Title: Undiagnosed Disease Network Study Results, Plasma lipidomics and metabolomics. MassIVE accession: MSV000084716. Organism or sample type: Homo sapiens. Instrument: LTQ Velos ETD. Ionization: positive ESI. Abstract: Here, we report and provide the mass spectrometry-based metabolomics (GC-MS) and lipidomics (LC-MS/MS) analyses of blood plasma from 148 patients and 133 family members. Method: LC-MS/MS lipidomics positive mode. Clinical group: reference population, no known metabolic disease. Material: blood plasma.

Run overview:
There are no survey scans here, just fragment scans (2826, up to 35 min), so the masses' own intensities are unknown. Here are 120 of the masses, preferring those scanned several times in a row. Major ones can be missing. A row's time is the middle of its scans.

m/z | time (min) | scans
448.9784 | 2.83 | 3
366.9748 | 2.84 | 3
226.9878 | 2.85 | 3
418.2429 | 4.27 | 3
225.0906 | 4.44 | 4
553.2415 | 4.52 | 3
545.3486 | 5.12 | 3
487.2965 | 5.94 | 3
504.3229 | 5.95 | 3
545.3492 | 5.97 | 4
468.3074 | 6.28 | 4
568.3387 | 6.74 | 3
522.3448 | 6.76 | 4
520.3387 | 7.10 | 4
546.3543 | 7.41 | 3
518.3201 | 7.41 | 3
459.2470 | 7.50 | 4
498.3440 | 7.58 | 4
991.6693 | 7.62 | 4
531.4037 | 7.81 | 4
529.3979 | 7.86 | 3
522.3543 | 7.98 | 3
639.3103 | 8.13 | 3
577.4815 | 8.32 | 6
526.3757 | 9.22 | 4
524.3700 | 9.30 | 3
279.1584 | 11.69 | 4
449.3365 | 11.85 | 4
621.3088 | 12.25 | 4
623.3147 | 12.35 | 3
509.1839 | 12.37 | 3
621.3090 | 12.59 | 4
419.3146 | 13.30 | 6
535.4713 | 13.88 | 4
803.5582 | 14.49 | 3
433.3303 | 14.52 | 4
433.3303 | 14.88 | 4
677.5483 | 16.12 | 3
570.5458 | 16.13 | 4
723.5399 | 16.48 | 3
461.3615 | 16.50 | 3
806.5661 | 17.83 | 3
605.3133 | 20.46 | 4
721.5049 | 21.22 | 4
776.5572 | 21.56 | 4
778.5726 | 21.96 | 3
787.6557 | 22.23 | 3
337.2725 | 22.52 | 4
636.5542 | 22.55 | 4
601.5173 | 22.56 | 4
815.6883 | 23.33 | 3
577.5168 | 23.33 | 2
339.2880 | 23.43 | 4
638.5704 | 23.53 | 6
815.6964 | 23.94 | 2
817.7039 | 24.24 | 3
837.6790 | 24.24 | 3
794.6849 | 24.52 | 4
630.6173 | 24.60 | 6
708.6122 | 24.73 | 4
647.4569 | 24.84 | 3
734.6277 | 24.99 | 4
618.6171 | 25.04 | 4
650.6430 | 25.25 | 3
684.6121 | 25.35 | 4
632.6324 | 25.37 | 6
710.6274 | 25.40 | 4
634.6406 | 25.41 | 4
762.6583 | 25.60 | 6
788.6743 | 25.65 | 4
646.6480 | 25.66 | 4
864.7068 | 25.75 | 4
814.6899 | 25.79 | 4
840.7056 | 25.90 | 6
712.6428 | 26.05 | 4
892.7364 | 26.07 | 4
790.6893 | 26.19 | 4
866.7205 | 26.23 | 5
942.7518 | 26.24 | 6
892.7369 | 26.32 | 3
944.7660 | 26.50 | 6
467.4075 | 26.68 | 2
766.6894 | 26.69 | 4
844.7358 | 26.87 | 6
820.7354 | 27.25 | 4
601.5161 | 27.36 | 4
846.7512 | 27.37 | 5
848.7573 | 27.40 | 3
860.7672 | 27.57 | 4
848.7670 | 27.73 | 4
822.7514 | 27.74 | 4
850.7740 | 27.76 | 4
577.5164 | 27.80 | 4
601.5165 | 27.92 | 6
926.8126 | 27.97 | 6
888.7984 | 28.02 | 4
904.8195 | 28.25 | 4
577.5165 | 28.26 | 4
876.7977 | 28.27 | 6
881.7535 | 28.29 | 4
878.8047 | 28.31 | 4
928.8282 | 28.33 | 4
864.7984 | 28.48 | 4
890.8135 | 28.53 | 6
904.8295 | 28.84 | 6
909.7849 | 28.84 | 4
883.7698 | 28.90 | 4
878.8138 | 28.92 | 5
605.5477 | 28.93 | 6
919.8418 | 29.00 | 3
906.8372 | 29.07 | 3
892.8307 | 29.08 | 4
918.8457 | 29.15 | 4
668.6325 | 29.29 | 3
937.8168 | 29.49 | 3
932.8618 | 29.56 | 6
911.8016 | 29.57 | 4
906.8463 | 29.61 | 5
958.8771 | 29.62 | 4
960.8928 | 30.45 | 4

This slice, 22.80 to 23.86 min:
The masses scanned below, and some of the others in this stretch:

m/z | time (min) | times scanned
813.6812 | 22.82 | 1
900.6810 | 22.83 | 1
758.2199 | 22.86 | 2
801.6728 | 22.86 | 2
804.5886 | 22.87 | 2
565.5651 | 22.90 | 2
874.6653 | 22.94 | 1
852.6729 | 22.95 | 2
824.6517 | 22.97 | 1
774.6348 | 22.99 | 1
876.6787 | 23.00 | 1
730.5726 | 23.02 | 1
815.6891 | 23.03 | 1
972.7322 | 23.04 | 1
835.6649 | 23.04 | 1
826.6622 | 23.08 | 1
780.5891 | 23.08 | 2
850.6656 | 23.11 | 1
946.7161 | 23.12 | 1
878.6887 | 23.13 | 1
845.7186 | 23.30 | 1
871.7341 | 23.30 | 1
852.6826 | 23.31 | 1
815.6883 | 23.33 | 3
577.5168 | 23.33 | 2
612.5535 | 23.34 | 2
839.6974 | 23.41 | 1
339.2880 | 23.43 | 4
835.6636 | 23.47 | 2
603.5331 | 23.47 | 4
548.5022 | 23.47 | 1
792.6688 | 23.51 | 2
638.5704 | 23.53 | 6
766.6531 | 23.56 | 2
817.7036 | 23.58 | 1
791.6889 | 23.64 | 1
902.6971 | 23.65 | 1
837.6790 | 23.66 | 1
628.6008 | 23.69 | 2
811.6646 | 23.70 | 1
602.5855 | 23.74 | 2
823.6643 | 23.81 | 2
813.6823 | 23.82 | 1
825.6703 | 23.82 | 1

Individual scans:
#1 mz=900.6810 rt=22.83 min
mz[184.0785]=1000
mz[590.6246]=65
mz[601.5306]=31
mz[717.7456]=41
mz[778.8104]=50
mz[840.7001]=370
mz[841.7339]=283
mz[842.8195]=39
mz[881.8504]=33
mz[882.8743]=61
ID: Tentative composition C54H95NO7P+.

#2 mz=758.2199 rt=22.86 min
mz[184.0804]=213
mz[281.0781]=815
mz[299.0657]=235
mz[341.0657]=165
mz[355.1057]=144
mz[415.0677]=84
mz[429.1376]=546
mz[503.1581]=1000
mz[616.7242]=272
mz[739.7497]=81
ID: Reads as siloxane background ion. This scan alone may not settle the call.

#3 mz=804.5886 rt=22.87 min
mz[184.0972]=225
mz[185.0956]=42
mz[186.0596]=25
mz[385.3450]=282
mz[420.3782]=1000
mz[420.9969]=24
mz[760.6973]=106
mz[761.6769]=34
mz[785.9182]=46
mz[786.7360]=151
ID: Ion formula C47H83NO7P+; adduct and structure open. This scan alone may not settle the call.

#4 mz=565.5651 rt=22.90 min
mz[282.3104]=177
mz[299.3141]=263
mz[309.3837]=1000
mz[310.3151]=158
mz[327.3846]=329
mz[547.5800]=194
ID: Ion formula C36H73N2O2+; adduct and structure open. This scan alone may not settle the call. Much of the strong signal is not assigned to this ion.

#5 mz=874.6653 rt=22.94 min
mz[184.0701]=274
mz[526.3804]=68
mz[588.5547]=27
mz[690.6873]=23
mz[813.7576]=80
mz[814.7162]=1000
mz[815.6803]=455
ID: Tentative composition C52H93NO7P+.

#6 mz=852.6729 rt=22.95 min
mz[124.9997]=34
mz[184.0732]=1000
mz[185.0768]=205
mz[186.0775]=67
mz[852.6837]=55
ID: Likely the lipid PC O-42:5 (C50H92NO7P, [M+H]+). The selected precursor is its M+2 isotope peak.

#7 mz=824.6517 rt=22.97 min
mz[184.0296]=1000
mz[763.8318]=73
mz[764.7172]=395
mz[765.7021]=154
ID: Tentative composition C48H91NO7P+.

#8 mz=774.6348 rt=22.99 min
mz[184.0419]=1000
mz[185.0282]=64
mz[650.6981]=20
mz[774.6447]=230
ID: Tentative composition C44H89NO7P+. This scan alone may not settle the call.

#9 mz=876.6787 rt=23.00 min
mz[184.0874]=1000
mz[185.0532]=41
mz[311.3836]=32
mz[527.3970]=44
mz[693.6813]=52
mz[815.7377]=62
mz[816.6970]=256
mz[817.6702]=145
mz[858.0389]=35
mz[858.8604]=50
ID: Likely the lipid PC O-44:6 (C52H94NO7P, [M+H]+). This scan alone may not settle the call.
Fragment ions: 817.6702 = C50H92NO5P+•

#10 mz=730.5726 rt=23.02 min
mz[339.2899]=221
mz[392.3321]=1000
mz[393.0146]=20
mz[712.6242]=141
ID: Tentative composition C41H81NO7P+. This scan alone may not settle the call.
Fragment ions: 339.2899 = C21H39O3+; 392.3321 = C28H42N+

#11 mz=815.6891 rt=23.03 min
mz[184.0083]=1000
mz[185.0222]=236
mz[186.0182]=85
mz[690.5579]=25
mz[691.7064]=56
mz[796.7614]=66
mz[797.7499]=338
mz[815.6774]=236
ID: Tentative composition C47H94N2O6P+. The selected precursor is its M+2 isotope peak.

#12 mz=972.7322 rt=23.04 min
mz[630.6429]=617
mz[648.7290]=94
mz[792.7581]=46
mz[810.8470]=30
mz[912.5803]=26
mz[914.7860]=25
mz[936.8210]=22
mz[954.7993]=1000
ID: Tentative composition C54H102NO13+. This scan alone may not settle the call. Much of the strong signal is not assigned to this ion.

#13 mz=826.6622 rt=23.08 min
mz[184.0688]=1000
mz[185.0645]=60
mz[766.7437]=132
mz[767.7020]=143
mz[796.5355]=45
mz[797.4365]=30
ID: Tentative composition C48H93NO7P+. This scan alone may not settle the call.

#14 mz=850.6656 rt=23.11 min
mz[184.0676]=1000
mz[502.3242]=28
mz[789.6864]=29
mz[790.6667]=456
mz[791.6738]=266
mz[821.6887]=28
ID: Tentative composition C50H93NO7P+. This scan alone may not settle the call.

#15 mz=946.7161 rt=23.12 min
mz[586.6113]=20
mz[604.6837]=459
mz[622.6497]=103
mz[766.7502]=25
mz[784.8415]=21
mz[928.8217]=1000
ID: Tentative composition C52H100NO13+. This scan alone may not settle the call. Much of the strong signal is not assigned to this ion.

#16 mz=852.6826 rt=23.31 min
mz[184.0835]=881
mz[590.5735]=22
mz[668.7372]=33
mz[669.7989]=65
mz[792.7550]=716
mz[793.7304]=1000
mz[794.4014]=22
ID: Tentative composition C50H95NO7P+. This scan alone may not settle the call. Much of the strong signal is not assigned to this ion.

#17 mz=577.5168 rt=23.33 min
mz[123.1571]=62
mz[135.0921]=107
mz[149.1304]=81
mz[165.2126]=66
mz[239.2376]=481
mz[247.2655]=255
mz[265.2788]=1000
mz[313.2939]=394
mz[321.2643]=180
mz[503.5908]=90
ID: Ion formula C37H69O4+; adduct and structure open. This scan alone may not settle the call.

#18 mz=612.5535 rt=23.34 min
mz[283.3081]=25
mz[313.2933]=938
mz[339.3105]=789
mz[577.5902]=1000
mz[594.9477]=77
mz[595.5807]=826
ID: Ion formula C37H74NO5+; adduct and structure open. This scan alone may not settle the call. Much of the strong signal is not assigned to this ion.

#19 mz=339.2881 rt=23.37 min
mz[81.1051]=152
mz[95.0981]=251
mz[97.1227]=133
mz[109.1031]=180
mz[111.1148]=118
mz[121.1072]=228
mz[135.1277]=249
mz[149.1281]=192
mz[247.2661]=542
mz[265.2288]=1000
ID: Ion formula C21H39O3+; adduct and structure open. This scan alone may not settle the call. Much of the strong signal is not assigned to this ion.

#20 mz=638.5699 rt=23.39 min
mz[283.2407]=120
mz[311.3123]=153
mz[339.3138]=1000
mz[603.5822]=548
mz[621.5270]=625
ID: Reads as inorganic or metal-containing ion.

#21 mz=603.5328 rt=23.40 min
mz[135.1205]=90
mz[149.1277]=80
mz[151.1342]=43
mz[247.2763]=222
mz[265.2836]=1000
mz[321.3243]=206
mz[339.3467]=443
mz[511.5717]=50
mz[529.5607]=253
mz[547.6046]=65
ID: Tentative composition C39H71O4+.

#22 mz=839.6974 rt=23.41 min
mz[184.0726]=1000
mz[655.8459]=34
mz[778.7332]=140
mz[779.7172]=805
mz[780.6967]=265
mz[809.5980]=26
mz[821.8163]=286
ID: Level 3: SM 44:3;O2 | C49H95N2O6P | [M+H]+.
Fragment ions: 184.0726 = C5H15NO4P+; 780.6967 = C48H95NO4P+ (loss of CHNO2)

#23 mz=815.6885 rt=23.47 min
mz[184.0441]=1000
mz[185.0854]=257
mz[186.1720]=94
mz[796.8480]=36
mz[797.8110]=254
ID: A weak lead: SM 42:2;O2, C47H93N2O6P, [M+H]+. The selected precursor is its M+2 isotope peak.

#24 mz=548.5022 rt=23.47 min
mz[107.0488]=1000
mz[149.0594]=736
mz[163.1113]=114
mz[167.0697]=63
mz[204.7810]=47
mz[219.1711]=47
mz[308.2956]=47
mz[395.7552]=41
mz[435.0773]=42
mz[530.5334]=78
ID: [M+NH4]+ of C35H62O3; probably Irganox 1076, CCCCCCCCCCCCCCCCCCOC(=O)CCc1cc(C(C)(C)C)c(O)c(C(C)(C)C)c1 or a near isomer. Likely class: Fatty Acyls.
Fragment ions: 107.0488 = C7H7O+; 149.0594 = C9H9O2+; 163.1113 = C11H15O+; 167.0697 = C9H11O3+; 308.2956 = C20H38NO+

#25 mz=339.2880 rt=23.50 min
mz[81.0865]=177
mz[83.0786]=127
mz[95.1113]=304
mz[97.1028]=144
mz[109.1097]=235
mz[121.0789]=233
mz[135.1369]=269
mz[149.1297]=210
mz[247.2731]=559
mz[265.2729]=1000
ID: Ion formula C21H39O3+; adduct and structure open. This scan alone may not settle the call. Much of the strong signal is not assigned to this ion.

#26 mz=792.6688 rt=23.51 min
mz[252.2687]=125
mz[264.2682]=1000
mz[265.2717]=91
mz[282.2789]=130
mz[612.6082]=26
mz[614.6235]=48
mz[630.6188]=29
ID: Likely the lipid HexCer 42:2;O2 (C48H91NO8, [M+H-H2O]+).
Fragment ions: 252.2687 = C17H34N+; 264.2682 = C18H34N+; 282.2789 = C18H36NO+; 614.6235 = C42H80NO+

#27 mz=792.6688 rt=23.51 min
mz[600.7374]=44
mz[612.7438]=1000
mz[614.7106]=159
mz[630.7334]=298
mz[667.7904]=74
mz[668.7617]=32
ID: Ion formula C48H90NO7+; adduct and structure open. This scan alone may not settle the call. Much of the strong signal is not assigned to this ion.

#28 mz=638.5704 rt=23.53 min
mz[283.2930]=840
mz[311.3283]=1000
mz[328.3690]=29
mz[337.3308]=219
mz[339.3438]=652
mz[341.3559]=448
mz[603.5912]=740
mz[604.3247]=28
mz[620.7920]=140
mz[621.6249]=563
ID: Tentative composition C39H76NO5+. This scan alone may not settle the call. Much of the strong signal is not assigned to this ion.

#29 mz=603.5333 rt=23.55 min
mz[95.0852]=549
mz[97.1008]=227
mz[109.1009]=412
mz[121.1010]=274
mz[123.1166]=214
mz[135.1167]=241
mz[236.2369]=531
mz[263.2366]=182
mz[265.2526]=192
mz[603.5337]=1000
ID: Ion C39H71O4+, likely [M+H-H2O]+ of C39H72O5; structure open. Likely class: Glycerolipids.
Fragment ions: 95.0852 = C7H11+; 97.1008 = C7H13+; 109.1009 = C8H13+; 121.1010 = C9H13+; 123.1166 = C9H15+; 135.1167 = C10H15+; 263.2366 = C18H31O+; 265.2526 = C18H33O+; 603.5337 = C39H71O4+ (precursor)

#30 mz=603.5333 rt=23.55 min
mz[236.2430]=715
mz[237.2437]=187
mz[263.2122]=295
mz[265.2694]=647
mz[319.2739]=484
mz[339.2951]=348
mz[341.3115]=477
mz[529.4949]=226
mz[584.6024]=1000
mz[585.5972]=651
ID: Tentative composition C39H71O4+. Much of the strong signal is not assigned to this ion.

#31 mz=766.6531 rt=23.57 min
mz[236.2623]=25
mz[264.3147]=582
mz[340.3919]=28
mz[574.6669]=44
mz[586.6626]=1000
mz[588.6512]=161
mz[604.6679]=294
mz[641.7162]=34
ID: Ion formula C46H88NO7+; adduct and structure open. This scan alone may not settle the call.

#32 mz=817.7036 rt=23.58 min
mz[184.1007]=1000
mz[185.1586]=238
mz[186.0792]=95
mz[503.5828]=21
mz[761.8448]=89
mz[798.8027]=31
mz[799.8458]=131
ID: Tentative composition C47H96N2O6P+. The selected precursor is its M+2 isotope peak.

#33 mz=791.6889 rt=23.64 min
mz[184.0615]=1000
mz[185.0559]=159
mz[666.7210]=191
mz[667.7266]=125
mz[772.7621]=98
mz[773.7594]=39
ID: Tentative composition C45H94N2O6P+. The selected precursor is its M+2 isotope peak.

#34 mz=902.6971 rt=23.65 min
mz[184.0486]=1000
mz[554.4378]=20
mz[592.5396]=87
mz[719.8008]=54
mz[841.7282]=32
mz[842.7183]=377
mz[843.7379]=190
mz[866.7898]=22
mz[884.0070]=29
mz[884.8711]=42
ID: Tentative composition C54H97NO7P+. This scan alone may not settle the call.
Fragment ions: 592.5396 = C34H75NO4P+

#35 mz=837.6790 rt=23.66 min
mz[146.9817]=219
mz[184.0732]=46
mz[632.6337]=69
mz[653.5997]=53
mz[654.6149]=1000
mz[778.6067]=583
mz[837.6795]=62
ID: Likely the lipid SM 42:1;O2 (C47H95N2O6P, [M+Na]+).
Fragment ions: 146.9817 = C2H5NaO4P+; 632.6337 = C42H82NO2+; 778.6067 = C44H86NNaO6P+ (loss of C3H9N); 837.6795 = C47H95N2NaO6P+ (precursor)

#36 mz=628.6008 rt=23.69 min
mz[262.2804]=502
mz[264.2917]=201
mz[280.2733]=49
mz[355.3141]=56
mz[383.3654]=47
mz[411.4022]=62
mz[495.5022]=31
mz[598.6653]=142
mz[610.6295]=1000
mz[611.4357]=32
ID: Ion formula C42H78NO2+; adduct and structure open. This scan alone may not settle the call. Much of the strong signal is not assigned to this ion.

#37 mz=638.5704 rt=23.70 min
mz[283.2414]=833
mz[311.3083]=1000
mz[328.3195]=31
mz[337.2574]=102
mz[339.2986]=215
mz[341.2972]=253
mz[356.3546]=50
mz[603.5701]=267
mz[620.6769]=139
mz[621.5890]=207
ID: Ion formula C39H76NO5+; adduct and structure open. This scan alone may not settle the call. Much of the strong signal is not assigned to this ion.

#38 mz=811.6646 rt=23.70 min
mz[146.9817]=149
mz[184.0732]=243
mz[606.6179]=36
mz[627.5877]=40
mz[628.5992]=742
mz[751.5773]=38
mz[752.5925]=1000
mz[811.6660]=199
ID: Likely the lipid SM 40:0;O2 (C45H93N2O6P, [M+Na]+).
Fragment ions: 146.9817 = C2H5NaO4P+; 752.5925 = C42H84NNaO6P+ (loss of C3H9N); 811.6660 = C45H93N2NaO6P+ (precursor)

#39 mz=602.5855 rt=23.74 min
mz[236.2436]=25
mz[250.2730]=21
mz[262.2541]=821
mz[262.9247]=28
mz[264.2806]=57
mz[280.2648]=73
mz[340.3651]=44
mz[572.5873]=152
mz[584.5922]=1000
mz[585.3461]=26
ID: Tentative composition C40H76NO2+. Much of the strong signal is not assigned to this ion.

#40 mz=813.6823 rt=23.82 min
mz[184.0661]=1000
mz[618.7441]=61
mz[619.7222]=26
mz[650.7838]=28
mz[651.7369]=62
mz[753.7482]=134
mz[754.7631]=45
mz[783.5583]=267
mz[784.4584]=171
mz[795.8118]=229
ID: Tentative composition C47H94N2O6P+. This scan alone may not settle the call.

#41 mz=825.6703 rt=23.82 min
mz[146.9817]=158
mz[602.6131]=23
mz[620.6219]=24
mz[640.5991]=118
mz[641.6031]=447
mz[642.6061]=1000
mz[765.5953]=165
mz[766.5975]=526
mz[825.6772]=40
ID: A weak lead: SM 41:1;O2, C46H93N2O6P, [M+Na]+. The selected precursor is its M+2 isotope peak.

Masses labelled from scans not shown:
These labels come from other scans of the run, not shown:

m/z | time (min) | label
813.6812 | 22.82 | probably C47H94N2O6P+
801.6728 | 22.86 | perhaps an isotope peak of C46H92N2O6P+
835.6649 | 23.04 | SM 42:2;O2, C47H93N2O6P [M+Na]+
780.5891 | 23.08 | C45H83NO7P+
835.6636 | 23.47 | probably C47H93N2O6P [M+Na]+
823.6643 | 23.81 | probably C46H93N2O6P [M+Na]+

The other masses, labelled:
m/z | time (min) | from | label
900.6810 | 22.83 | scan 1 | tentatively C54H95NO7P+
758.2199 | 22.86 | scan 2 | probably a siloxane background ion
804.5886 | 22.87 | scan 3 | probably C47H83NO7P+
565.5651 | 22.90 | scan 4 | probably C36H73N2O2+ (the spectrum may be mixed)
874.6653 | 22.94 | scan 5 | tentatively C52H93NO7P+
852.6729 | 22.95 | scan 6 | perhaps an isotope peak of C50H93NO7P+
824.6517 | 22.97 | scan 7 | tentatively C48H91NO7P+
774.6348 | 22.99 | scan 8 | tentatively C44H89NO7P+
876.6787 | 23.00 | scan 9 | likely PC O-44:6, C52H94NO7P [M+H]+
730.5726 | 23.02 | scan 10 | tentatively C41H81NO7P+
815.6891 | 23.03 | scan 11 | perhaps an isotope peak of C47H94N2O6P+
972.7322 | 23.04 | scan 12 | tentatively C54H102NO13+ (the spectrum may be mixed)
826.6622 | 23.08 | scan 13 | tentatively C48H93NO7P+
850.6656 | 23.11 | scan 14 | tentatively C50H93NO7P+
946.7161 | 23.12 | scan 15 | tentatively C52H100NO13+ (the spectrum may be mixed)
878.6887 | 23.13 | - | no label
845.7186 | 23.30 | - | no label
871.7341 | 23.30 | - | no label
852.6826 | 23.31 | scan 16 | tentatively C50H95NO7P+ (the spectrum may be mixed)
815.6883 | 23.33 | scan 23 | perhaps an isotope peak of C47H94N2O6P+
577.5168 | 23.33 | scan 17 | probably C37H69O4+
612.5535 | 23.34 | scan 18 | probably C37H74NO5+ (the spectrum may be mixed)
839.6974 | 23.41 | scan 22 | SM 44:3;O2, C49H95N2O6P [M+H]+
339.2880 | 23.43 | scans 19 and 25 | probably C21H39O3+ (the spectrum may be mixed)
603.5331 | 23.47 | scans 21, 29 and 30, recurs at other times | probably C39H72O5 [M+H-H2O]+ (perhaps background, or a peak's tail)
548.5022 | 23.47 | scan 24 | likely Irganox 1076 or an isomer, C35H62O3 [M+NH4]+, usually a lab contaminant
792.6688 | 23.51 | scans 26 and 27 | likely HexCer 42:2;O2, C48H91NO8 [M+H-H2O]+
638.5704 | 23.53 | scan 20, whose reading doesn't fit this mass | no label
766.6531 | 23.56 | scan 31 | probably C46H88NO7+
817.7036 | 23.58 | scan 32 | perhaps an isotope peak of C47H96N2O6P+
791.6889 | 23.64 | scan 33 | perhaps an isotope peak of C45H94N2O6P+
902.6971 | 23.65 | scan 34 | tentatively C54H97NO7P+
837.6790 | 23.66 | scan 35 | likely SM 42:1;O2, C47H95N2O6P [M+Na]+
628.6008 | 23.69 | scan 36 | probably C42H78NO2+ (the spectrum may be mixed)
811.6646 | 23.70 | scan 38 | likely SM 40:0;O2, C45H93N2O6P [M+Na]+
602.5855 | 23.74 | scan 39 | tentatively C40H76NO2+ (the spectrum may be mixed)
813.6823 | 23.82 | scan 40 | tentatively C47H94N2O6P+
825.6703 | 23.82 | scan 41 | perhaps an isotope peak of C46H93N2NaO6P+